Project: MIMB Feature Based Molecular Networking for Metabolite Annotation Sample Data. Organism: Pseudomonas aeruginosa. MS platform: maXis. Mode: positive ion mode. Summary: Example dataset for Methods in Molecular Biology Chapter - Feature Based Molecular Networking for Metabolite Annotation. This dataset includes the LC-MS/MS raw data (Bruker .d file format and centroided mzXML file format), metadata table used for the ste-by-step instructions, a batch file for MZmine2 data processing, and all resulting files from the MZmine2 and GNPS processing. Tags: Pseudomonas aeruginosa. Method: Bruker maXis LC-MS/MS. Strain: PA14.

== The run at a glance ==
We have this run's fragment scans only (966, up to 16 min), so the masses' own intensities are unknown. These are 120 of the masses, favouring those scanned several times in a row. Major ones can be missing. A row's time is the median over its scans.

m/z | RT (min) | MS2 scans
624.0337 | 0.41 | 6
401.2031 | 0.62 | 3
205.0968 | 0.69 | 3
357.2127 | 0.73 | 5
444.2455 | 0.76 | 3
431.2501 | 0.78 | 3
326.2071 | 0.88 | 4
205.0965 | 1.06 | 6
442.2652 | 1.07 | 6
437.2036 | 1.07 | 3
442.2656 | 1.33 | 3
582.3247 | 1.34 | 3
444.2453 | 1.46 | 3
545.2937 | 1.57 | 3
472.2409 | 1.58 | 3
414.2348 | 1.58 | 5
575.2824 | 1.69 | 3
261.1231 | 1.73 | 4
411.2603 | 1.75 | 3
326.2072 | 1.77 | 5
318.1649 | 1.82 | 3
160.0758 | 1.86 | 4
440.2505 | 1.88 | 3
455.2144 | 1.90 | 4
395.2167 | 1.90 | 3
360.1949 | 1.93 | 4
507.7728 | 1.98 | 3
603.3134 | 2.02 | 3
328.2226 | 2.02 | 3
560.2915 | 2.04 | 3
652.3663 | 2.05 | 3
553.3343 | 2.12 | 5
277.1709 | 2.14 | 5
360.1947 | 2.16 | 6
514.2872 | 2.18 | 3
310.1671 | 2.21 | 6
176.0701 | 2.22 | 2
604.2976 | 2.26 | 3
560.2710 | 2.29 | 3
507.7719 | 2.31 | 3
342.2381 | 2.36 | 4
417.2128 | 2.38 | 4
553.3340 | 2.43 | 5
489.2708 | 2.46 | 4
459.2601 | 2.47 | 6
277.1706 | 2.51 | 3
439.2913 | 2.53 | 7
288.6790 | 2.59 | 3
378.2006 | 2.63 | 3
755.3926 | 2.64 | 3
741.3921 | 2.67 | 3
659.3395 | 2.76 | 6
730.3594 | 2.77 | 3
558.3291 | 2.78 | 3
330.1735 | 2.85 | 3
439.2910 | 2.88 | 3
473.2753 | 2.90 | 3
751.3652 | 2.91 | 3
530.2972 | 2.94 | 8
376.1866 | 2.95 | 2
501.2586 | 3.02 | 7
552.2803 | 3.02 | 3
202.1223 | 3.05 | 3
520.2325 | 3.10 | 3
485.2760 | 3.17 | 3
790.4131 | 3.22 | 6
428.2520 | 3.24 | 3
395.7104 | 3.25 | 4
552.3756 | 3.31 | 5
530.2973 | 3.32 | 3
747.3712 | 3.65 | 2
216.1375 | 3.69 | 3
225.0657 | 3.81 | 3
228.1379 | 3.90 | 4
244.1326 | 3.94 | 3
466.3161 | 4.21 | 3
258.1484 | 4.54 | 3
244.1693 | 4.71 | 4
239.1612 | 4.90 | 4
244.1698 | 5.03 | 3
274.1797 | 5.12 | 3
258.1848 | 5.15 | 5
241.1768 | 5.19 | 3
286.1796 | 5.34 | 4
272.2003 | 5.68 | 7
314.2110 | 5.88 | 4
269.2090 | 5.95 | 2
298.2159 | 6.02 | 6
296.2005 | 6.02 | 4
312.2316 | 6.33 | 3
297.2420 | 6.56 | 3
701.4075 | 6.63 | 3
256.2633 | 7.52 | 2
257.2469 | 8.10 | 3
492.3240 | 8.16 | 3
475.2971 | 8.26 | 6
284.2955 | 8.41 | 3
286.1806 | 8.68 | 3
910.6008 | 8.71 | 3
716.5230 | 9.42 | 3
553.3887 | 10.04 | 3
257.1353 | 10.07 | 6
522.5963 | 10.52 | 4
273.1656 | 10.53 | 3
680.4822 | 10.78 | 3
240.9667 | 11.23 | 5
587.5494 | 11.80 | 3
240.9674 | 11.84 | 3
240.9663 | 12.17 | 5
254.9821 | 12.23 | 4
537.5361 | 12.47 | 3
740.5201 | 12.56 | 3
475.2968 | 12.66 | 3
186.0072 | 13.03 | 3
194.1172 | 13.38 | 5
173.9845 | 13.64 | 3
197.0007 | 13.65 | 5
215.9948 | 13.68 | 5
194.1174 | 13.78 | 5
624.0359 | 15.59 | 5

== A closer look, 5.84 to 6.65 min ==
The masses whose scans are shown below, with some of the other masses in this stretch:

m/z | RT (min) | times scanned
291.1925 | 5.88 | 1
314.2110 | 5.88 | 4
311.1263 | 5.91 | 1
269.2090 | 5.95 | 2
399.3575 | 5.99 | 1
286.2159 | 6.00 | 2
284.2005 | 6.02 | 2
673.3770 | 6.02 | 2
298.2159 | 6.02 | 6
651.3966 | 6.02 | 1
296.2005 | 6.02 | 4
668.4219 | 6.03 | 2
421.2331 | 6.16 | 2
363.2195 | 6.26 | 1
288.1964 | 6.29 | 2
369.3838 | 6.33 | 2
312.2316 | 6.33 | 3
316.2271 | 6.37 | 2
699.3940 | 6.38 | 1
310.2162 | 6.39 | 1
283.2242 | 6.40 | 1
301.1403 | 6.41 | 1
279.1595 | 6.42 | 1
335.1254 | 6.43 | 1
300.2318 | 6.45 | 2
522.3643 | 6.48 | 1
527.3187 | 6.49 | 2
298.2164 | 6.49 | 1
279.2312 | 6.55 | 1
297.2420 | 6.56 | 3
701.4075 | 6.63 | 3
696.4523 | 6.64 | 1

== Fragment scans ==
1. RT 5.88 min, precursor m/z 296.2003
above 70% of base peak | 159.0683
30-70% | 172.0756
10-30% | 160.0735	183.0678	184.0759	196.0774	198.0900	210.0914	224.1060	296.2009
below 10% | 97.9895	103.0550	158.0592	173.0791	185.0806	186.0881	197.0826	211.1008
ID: Ion formula probably C20H26NO+. (p = 0.81).
Annotated peaks:
  103.0550 = C8H7+
  158.0592 = C10H8NO+
  159.0683 = C10H9NO+•
  172.0756 = C11H10NO+
  183.0678 = C12H9NO+•
  184.0759 = C12H10NO+
  198.0900 = C13H12NO+ loss of C7H14
  210.0914 = C14H12NO+ loss of C6H14
  224.1060 = C15H14NO+ loss of C5H12
  296.2009 = C20H26NO+ (precursor)

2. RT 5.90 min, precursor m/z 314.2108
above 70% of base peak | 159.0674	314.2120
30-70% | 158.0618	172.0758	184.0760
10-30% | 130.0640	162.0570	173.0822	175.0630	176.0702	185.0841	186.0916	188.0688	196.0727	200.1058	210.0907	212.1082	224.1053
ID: No formula scored well. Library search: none.

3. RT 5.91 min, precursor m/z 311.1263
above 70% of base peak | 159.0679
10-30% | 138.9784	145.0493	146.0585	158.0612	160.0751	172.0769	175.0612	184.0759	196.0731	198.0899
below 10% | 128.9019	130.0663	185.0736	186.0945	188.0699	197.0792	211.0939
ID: No formula scored well. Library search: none.

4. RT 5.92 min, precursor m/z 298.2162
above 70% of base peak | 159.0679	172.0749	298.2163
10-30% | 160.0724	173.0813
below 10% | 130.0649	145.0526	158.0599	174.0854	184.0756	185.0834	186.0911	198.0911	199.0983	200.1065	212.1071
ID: [M+H]+ of C20H27NO; a weak lead is CCCCCCCCC=CCc1cc(=O)c2ccccc2[nH]1 or something close to it. (p = 0.53).
Annotated peaks:
  159.0679 = C10H9NO+•
  172.0749 = C11H10NO+
  184.0756 = C12H10NO+
  186.0911 = C12H12NO+
  198.0911 = C13H12NO+
  298.2163 = C20H28NO+ (precursor)

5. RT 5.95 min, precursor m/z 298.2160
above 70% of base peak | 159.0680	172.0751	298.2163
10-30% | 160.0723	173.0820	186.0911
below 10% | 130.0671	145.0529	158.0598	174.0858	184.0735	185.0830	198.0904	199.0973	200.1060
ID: [M+H]+ of C20H27NO; a weak lead is CCCCCCCCC=CCc1cc(=O)c2ccccc2[nH]1 or something close to it. (p = 0.53).
Annotated peaks:
  158.0598 = C10H8NO+
  159.0680 = C10H9NO+•
  172.0751 = C11H10NO+
  186.0911 = C12H12NO+
  198.0904 = C13H12NO+
  298.2163 = C20H28NO+ (precursor)

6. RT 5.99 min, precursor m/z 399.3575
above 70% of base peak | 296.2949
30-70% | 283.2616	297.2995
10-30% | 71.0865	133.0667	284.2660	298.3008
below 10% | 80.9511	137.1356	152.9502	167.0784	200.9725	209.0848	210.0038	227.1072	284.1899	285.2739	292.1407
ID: Likely formula C23H46N2O3 ([M+H]+, ion C23H47N2O3+). (p = 0.90).
Annotated peaks:
  283.2616 = C18H35O2+
  296.2949 = C19H38NO+
Candidates for C23H46N2O3 [M+H]+, with the chance of each:
  pendecamaine, CCCCCCCCCCCCCCCC(=O)NCCC[N+](C)(C)CC(=O)[O-] (0.47)
  not listed (0.53)

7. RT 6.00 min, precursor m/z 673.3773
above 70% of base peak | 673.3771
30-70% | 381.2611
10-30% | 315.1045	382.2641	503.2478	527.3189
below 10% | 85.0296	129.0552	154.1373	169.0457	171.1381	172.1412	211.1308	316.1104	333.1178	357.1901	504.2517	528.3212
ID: [M+Na]+ of C32H58O13; a weak lead is Rha-Rha-C10-C10, CCCCCCCC(CC(=O)O)OC(=O)CC(CCCCCCC)OC1OC(C)C(O)C(O)C1OC1OC(C)C(O)C(O)C1O or something close to it. (p = 0.66).
Annotated peaks:
  129.0552 = C6H9O3+
  171.1381 = C10H19O2+
  211.1308 = C10H20NaO3+
  315.1045 = C12H20NaO8+
  333.1178 = C14H21O9+
  527.3189 = C26H48NaO9+
  673.3771 = C32H58NaO13+ (precursor)

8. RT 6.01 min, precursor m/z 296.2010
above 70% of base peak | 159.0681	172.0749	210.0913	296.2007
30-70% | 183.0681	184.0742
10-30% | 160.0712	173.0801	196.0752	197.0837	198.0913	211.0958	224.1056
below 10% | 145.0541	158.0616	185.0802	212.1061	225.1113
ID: Formula candidates: C20H26NO+, score 0.90. Top candidate: [M+H]+ of C20H25NO. Under C20H26NO+: fragments: 224.1056 C15H14NO+, 212.1061 C14H14NO+, 210.0913 C14H12NO+, 198.0913 C13H12NO+, 196.0752 C13H10NO+, 172.0749 C11H10NO+. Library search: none.

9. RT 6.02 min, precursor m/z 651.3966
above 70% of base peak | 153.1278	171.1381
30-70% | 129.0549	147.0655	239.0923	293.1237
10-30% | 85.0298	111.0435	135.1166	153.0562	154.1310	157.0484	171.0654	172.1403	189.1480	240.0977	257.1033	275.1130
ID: Elutes with scan 7, and the two masses fit one molecule, C32H58O13, as [M+Na]+ there and [M+H]+ here. So this ion is probably C32H59O13+.
Annotated peaks:
  111.0435 = C6H7O2+
  129.0549 = C6H9O3+
  135.1166 = C10H15+
  147.0655 = C6H11O4+
  153.1278 = C10H17O+
  171.0654 = C8H11O4+
  171.1381 = C10H19O2+
  189.1480 = C10H21O3+
  239.0923 = C12H15O5+
  257.1033 = C12H17O6+
  275.1130 = C12H19O7+
  293.1237 = C12H21O8+

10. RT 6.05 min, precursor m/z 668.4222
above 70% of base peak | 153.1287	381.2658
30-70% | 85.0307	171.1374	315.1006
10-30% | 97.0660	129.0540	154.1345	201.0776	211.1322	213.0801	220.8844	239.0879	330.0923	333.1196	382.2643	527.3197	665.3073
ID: Comes out with scan 7, and the two masses fit one molecule, C32H58O13, as [M+Na]+ there and [M+NH4]+ here. That would make the ion C32H62NO13+.

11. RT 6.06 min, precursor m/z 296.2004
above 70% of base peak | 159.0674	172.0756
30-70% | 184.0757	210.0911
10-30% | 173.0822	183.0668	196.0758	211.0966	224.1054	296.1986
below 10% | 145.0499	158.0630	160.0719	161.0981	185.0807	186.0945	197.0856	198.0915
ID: Formula candidates: C20H26NO+, score 0.93. Top candidate: [M+H]+ of C20H25NO. Under C20H26NO+: assigned product ions: 224.1054 C15H14NO+, 210.0911 C14H12NO+, 198.0915 C13H12NO+, 196.0758 C13H10NO+, 184.0757 C12H10NO+, 172.0756 C11H10NO+. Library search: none.

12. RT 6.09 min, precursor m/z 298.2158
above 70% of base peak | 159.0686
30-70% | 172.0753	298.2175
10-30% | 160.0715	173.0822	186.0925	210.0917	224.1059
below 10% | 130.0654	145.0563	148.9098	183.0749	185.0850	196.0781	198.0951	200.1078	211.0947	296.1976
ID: Likely formula C20H27NO ([M+H]+, ion C20H28NO+). This scan alone may not settle the call. (p = 0.76).
Annotated peaks:
  130.0654 = C9H8N+
  159.0686 = C10H9NO+•
  172.0753 = C11H10NO+
  200.1078 = C13H14NO+ loss of C7H14
  298.2175 = C20H28NO+ (precursor)
Candidates for C20H27NO [M+H]+, with the chance of each:
  2-undec-3-enyl-1H-quinolin-4-one, CCCCCCCC=CCCc1cc(=O)c2ccccc2[nH]1 (0.16)
  2-[(Z)-undec-4-enyl]-1H-quinolin-4-one, CCCCCCC=CCCCc1cc(=O)c2ccccc2[nH]1 (0.07)
  2-[(E)-undec-1-enyl]-1H-quinolin-4-one, CCCCCCCCCC=Cc1cc(O)c2ccccc2n1 (0.04)
  not listed (0.73)

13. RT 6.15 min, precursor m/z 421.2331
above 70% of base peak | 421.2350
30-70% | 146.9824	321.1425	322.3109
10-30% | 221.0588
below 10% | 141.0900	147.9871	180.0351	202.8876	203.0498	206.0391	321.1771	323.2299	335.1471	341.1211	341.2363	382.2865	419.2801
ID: [M+Na]+ of C18H39O7P; best candidate, uncertain: Tri(butoxyethyl)phosphate, CCCCOCCOP(=O)(OCCOCCCC)OCCOCCCC.

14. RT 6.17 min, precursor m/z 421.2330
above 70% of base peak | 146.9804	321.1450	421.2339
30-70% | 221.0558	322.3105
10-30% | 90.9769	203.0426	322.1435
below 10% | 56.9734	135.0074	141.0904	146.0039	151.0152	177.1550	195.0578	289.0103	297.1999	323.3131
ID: Ion formula probably C18H39NaO7P+.

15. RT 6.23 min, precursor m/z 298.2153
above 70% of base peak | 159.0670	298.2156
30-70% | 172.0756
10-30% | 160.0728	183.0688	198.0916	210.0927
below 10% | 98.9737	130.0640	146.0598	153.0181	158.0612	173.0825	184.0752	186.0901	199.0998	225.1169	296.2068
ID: [M+H]+ of C20H27NO; a weak lead is CCCCCCCCC=CCc1cc(=O)c2ccccc2[nH]1 or something close to it. (p = 0.64). Likely class: Quinolines and derivatives.
Annotated peaks:
  159.0670 = C10H9NO+•
  172.0756 = C11H10NO+
  184.0752 = C12H10NO+
  186.0901 = C12H12NO+
  198.0916 = C13H12NO+
  298.2156 = C20H28NO+ (precursor)
Candidates for C20H27NO [M+H]+, with the chance of each:
  CCCCCCCCC=CCc1cc(=O)c2ccccc2[nH]1 (0.50)
  2-[(E)-dec-1-enyl]-1-methylquinolin-4-one, CCCCCCCCC=Cc1cc(=O)c2ccccc2n1C (0.06)
  2-octyl-1-prop-1-enylquinolin-4-one, CC=Cn1c(CCCCCCCC)cc(=O)c2ccccc21 (0.04)
  not listed (0.40)

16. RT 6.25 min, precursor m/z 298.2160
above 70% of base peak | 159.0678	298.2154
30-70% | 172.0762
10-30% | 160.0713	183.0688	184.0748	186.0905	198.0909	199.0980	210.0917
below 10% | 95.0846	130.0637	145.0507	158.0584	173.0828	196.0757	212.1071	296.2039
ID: [M+H]+ of C20H27NO; a weak lead is CCCCCCCCC=CCc1cc(=O)c2ccccc2[nH]1 or something close to it. (p = 0.64). Likely class: Quinolines and derivatives.
Annotated peaks:
  95.0846 = C7H11+
  159.0678 = C10H9NO+•
  172.0762 = C11H10NO+
  184.0748 = C12H10NO+
  186.0905 = C12H12NO+
  198.0909 = C13H12NO+
  199.0980 = C13H13NO+•
  212.1071 = C14H14NO+ loss of C6H14
  298.2154 = C20H28NO+ (precursor)
Candidates for C20H27NO [M+H]+, with the chance of each:
  CCCCCCCCC=CCc1cc(=O)c2ccccc2[nH]1 (0.50)
  2-[(E)-dec-1-enyl]-1-methylquinolin-4-one, CCCCCCCCC=Cc1cc(=O)c2ccccc2n1C (0.06)
  2-octyl-1-prop-1-enylquinolin-4-one, CC=Cn1c(CCCCCCCC)cc(=O)c2ccccc21 (0.04)
  not listed (0.40)

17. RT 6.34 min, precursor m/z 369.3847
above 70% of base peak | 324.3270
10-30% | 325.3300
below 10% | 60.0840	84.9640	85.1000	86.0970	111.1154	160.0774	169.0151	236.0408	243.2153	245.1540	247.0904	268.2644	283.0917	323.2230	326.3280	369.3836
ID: Ion formula probably C23H49N2O+. (p = 0.68).
Annotated peaks:
  86.0970 = C5H12N+
  268.2644 = C17H34NO+
  324.3270 = C21H42NO+ loss of C2H7N
  369.3836 = C23H49N2O+ (precursor)
Candidates for C23H48N2O [M+H]+, with the chance of each:
  Stearamidopropyl dimethylamine, CCCCCCCCCCCCCCCCCC(=O)NCCCN(C)C (0.33)
  N-[3-(dimethylamino)propyl]-16-methylheptadecanamide, CC(C)CCCCCCCCCCCCCCC(=O)NCCCN(C)C (0.06)
  not listed (0.61)

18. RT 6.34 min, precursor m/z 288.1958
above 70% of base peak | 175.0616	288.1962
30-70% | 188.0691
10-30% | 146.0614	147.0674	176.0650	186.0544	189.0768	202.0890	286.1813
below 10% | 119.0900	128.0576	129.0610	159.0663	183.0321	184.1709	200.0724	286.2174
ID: Composition C18H26NO2+; not identified further.

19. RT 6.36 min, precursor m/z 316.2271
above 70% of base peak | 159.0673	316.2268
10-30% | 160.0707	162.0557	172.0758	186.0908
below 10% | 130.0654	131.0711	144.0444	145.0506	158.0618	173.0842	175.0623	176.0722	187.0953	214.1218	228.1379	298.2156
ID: Likely formula C20H29NO2 ([M+H]+, ion C20H30NO2+). (p = 0.99). Likely class: Quinolines and derivatives.
Annotated peaks:
  144.0444 = C9H6NO+
  159.0673 = C10H9NO+•
  162.0557 = C9H8NO2+
  172.0758 = C11H10NO+
  186.0908 = C12H12NO+
  214.1218 = C14H16NO+
  316.2268 = C20H30NO2+ (precursor)
Candidates for C20H29NO2 [M+H]+, with the chance of each:
  CCCCCCCCCCCc1cc(O)c2ccccc2[n+]1[O-] (in silico) (0.13)
  not listed (0.87)

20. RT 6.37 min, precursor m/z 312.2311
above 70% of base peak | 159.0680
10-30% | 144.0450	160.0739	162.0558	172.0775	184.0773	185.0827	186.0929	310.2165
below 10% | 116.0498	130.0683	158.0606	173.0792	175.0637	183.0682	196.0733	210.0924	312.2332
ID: Likely formula C21H29NO ([M+H]+, ion C21H30NO+). (p = 0.89). Likely class: Quinolines and derivatives.
Annotated peaks:
  116.0498 = C8H6N+
  144.0450 = C9H6NO+
  158.0606 = C10H8NO+
  159.0680 = C10H9NO+•
  185.0827 = C12H11NO+•
  312.2332 = C21H30NO+ (precursor)
Candidates for C21H29NO [M+H]+, with the chance of each:
  CCCCCCCCC=CCCc1cc(=O)c2ccccc2[nH]1 (in silico) (0.08)
  2-(3'-(2'-hexylcyclopropyl)propyl)-4-hydroxyquinoline, CCCCCCC1CC1CCCc1cc(=O)c2ccccc2[nH]1 (0.07)
  not listed (0.85)

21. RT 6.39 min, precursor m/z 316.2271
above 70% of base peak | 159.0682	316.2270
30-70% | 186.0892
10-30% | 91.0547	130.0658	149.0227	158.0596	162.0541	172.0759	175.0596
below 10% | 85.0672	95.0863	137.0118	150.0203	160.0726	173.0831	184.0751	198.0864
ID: Likely formula C20H29NO2 ([M+H]+, ion C20H30NO2+). (p = 0.74). Likely class: Quinolines and derivatives.
Annotated peaks:
  91.0547 = C7H7+
  95.0863 = C7H11+
  130.0658 = C9H8N+
  158.0596 = C10H8NO+
  159.0682 = C10H9NO+•
  162.0541 = C9H8NO2+
  172.0759 = C11H10NO+
  173.0831 = C11H11NO+•
  316.2270 = C20H30NO2+ (precursor)

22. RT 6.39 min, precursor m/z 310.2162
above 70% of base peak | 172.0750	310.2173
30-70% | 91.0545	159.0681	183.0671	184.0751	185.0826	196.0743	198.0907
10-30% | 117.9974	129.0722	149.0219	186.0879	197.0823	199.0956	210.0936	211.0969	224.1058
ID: Formula candidates: C21H28NO+, score 0.86. Top candidate: [M+H]+ of C21H27NO. Under C21H28NO+: assigned ions: 224.1058 C15H14NO+, 198.0907 C13H12NO+, 196.0743 C13H10NO+, 184.0751 C12H10NO+, 172.0750 C11H10NO+, 91.0545 C7H7+. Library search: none.

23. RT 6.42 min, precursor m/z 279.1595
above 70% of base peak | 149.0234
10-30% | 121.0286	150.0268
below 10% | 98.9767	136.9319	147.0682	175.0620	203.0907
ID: Likely formula C16H22O4 ([M+H]+, ion C16H23O4+). (p = 0.90).
Annotated peaks:
  121.0286 = C7H5O2+
  149.0234 = C8H5O3+
Candidates for C16H22O4 [M+H]+, with the chance of each:
  Dibutyl phthalate, CCCCOC(=O)c1ccccc1C(=O)OCCCC (0.26)
  Octyl hydrogen phthalate, CCCCCCCCOC(=O)c1ccccc1C(=O)O (0.14)
  Diisobutyl phthalate, CC(C)COC(=O)c1ccccc1C(=O)OCC(C)C (0.08)
  Butyl isobutyl phthalate, CCCCOC(=O)c1ccccc1C(=O)OCC(C)C (0.04)
  not listed (0.48)

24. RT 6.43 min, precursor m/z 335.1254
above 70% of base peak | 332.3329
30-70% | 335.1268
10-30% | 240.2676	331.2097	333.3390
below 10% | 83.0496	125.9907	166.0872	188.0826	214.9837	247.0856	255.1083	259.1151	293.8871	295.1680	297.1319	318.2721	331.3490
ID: Small ions: 83.0496 C5H7O+. No formula scored well. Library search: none.

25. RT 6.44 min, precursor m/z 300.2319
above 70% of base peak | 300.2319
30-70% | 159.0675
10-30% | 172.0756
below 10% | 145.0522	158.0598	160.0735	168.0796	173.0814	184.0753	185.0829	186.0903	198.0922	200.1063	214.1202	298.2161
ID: [M+H]+ of C20H29NO; a weak lead is 2-Undecyl-4(1H)-quinolinone, CCCCCCCCCCCc1cc(=O)c2ccccc2[nH]1 or something close to it. (p = 0.68). Likely class: Quinolines and derivatives.
Annotated peaks:
  159.0675 = C10H9NO+•
  172.0756 = C11H10NO+
  186.0903 = C12H12NO+
  300.2319 = C20H30NO+ (precursor)

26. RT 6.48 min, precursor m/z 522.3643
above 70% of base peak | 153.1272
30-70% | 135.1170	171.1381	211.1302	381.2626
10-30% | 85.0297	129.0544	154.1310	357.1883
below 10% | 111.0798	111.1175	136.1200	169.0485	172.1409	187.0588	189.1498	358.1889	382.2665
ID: [M+NH4]+ of C26H48O9; a weak lead is Rha-C10-C10, CCCCCCCC(CC(=O)O)OC(=O)CC(CCCCCCC)OC1OC(C)C(O)C(O)C1O or something close to it. (p = 0.68).
Annotated peaks:
  111.0798 = C7H11O+
  111.1175 = C8H15+
  129.0544 = C6H9O3+
  135.1170 = C10H15+
  153.1272 = C10H17O+
  169.0485 = C8H9O4+
  171.1381 = C10H19O2+
  187.0588 = C8H11O5+

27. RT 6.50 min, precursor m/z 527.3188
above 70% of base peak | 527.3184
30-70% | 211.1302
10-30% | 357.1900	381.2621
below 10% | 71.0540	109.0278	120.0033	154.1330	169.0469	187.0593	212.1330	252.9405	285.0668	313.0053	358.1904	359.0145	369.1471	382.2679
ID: Elutes with scan 26, and the two masses fit one molecule, C26H48O9, as [M+NH4]+ there and [M+Na]+ here. Likely Rha-C10-C10, CCCCCCCC(CC(=O)O)OC(=O)CC(CCCCCCC)OC1OC(C)C(O)C(O)C1O or a close isomer (C26H48O9, [M+Na]+). (p = 0.75).
Annotated peaks:
  109.0278 = C6H5O2+
  169.0469 = C6H10NaO4+
  187.0593 = C8H11O5+
  211.1302 = C10H20NaO3+
  527.3184 = C26H48NaO9+ (precursor)
Candidates for C26H48O9 [M+Na]+, with the chance of each:
  Rha-C10-C10, CCCCCCCC(CC(=O)O)OC(=O)CC(CCCCCCC)OC1OC(C)C(O)C(O)C1O (0.43)
  CCCCCCCCC(OC(=O)CC(CCCCCCC)OC1OC(C)C(O)C(O)C1O)C(=O)O (0.05)
  not listed (0.52)

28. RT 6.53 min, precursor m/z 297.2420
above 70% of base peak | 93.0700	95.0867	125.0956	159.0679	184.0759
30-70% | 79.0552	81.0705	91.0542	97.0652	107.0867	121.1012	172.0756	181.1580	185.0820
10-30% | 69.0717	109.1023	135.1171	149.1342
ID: Small ions: 135.1171 C10H15+, 121.1012 C9H13+, 97.0652 C6H9O+, 93.0700 C7H9+, 91.0542 C7H7+, 81.0705 C6H9+. Commonly read as 91.0542 (benzyl or tropylium), though other structures fit. No formula scored well. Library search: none.

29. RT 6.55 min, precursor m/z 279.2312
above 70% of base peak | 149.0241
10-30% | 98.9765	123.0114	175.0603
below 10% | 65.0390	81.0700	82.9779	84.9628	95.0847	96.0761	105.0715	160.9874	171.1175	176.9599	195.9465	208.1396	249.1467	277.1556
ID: Ion formula probably C18H31O2+. Much of the strong signal is not assigned to this ion.

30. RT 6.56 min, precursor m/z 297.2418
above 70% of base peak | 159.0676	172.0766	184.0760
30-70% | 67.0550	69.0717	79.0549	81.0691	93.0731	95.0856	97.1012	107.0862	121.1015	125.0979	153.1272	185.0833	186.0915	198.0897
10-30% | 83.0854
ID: Small ions: 121.1015 C9H13+, 107.0862 C8H11+, 97.1012 C7H13+, 95.0856 C7H11+, 83.0854 C6H11+, 81.0691 C6H9+, 79.0549 C6H7+, 67.0550 C5H7+. No formula scored well. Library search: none.

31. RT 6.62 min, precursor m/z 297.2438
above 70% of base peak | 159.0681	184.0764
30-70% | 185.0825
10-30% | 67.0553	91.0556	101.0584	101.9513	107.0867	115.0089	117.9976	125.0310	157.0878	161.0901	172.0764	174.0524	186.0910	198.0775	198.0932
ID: No formula scored well. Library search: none.

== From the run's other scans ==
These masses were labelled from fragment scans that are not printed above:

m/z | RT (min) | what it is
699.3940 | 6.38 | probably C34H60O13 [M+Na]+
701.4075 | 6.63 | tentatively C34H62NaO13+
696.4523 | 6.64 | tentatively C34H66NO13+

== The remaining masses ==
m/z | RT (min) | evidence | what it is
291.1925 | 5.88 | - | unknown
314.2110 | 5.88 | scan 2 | unknown
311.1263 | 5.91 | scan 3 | unknown
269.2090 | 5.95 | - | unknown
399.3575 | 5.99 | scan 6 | probably C23H46N2O3 [M+H]+
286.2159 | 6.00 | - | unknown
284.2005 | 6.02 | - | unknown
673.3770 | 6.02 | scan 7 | tentatively Rha-Rha-C10-C10 or an isomer, C32H58O13 [M+Na]+
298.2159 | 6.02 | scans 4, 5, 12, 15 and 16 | tentatively CCCCCCCCC=CCc1cc(=O)c2ccccc2[nH]1 or an isomer, C20H27NO [M+H]+
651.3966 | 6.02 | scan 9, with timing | probably [M+H]+ of the molecule that gives 673.3770 (tentatively Rha-Rha-C10-C10 or an isomer)
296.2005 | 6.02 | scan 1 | tentatively C20H26NO+
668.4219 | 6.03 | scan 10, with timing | probably [M+NH4]+ of the molecule that gives 673.3770 (tentatively Rha-Rha-C10-C10 or an isomer)
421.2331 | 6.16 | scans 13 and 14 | tentatively Tri(butoxyethyl)phosphate, C18H39O7P [M+Na]+, usually a lab contaminant
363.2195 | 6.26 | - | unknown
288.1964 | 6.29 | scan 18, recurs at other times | probably C18H26NO2+ (perhaps background, or a peak's tail)
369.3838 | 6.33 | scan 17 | tentatively C23H49N2O+
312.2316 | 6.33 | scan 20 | probably C21H29NO [M+H]+
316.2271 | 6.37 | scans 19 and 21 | probably C20H29NO2 [M+H]+
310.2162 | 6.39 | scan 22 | unknown
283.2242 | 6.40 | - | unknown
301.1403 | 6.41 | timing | probably [M+Na]+ of the molecule that gives 279.1595 (C16H22O4)
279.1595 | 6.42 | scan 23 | probably C16H22O4 [M+H]+
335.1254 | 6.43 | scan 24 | unknown
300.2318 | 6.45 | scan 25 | tentatively 2-Undecyl-4(1H)-quinolinone or an isomer, C20H29NO [M+H]+
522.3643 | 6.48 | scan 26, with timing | probably [M+NH4]+ of the molecule that gives 527.3187 (likely Rha-C10-C10 or an isomer)
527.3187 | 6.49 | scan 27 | likely Rha-C10-C10 or an isomer, C26H48O9 [M+Na]+
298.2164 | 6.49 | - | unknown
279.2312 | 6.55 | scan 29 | tentatively C18H31O2+ (the spectrum may be mixed)
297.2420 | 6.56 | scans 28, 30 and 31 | unknown

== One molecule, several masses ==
- At 6.02 min, 3 masses probably come from one molecule, tentatively Rha-Rha-C10-C10 or an isomer (C32H58O13): 673.3770 [M+Na]+, 651.3966 [M+H]+ and 668.4219 [M+NH4]+.
- At 6.42 min, 2 masses probably come from one molecule, C16H22O4: 279.1595 [M+H]+ and 301.1403 [M+Na]+.
- At 6.49 min, 2 masses probably come from one molecule, likely Rha-C10-C10 or an isomer (C26H48O9): 527.3187 [M+Na]+ and 522.3643 [M+NH4]+.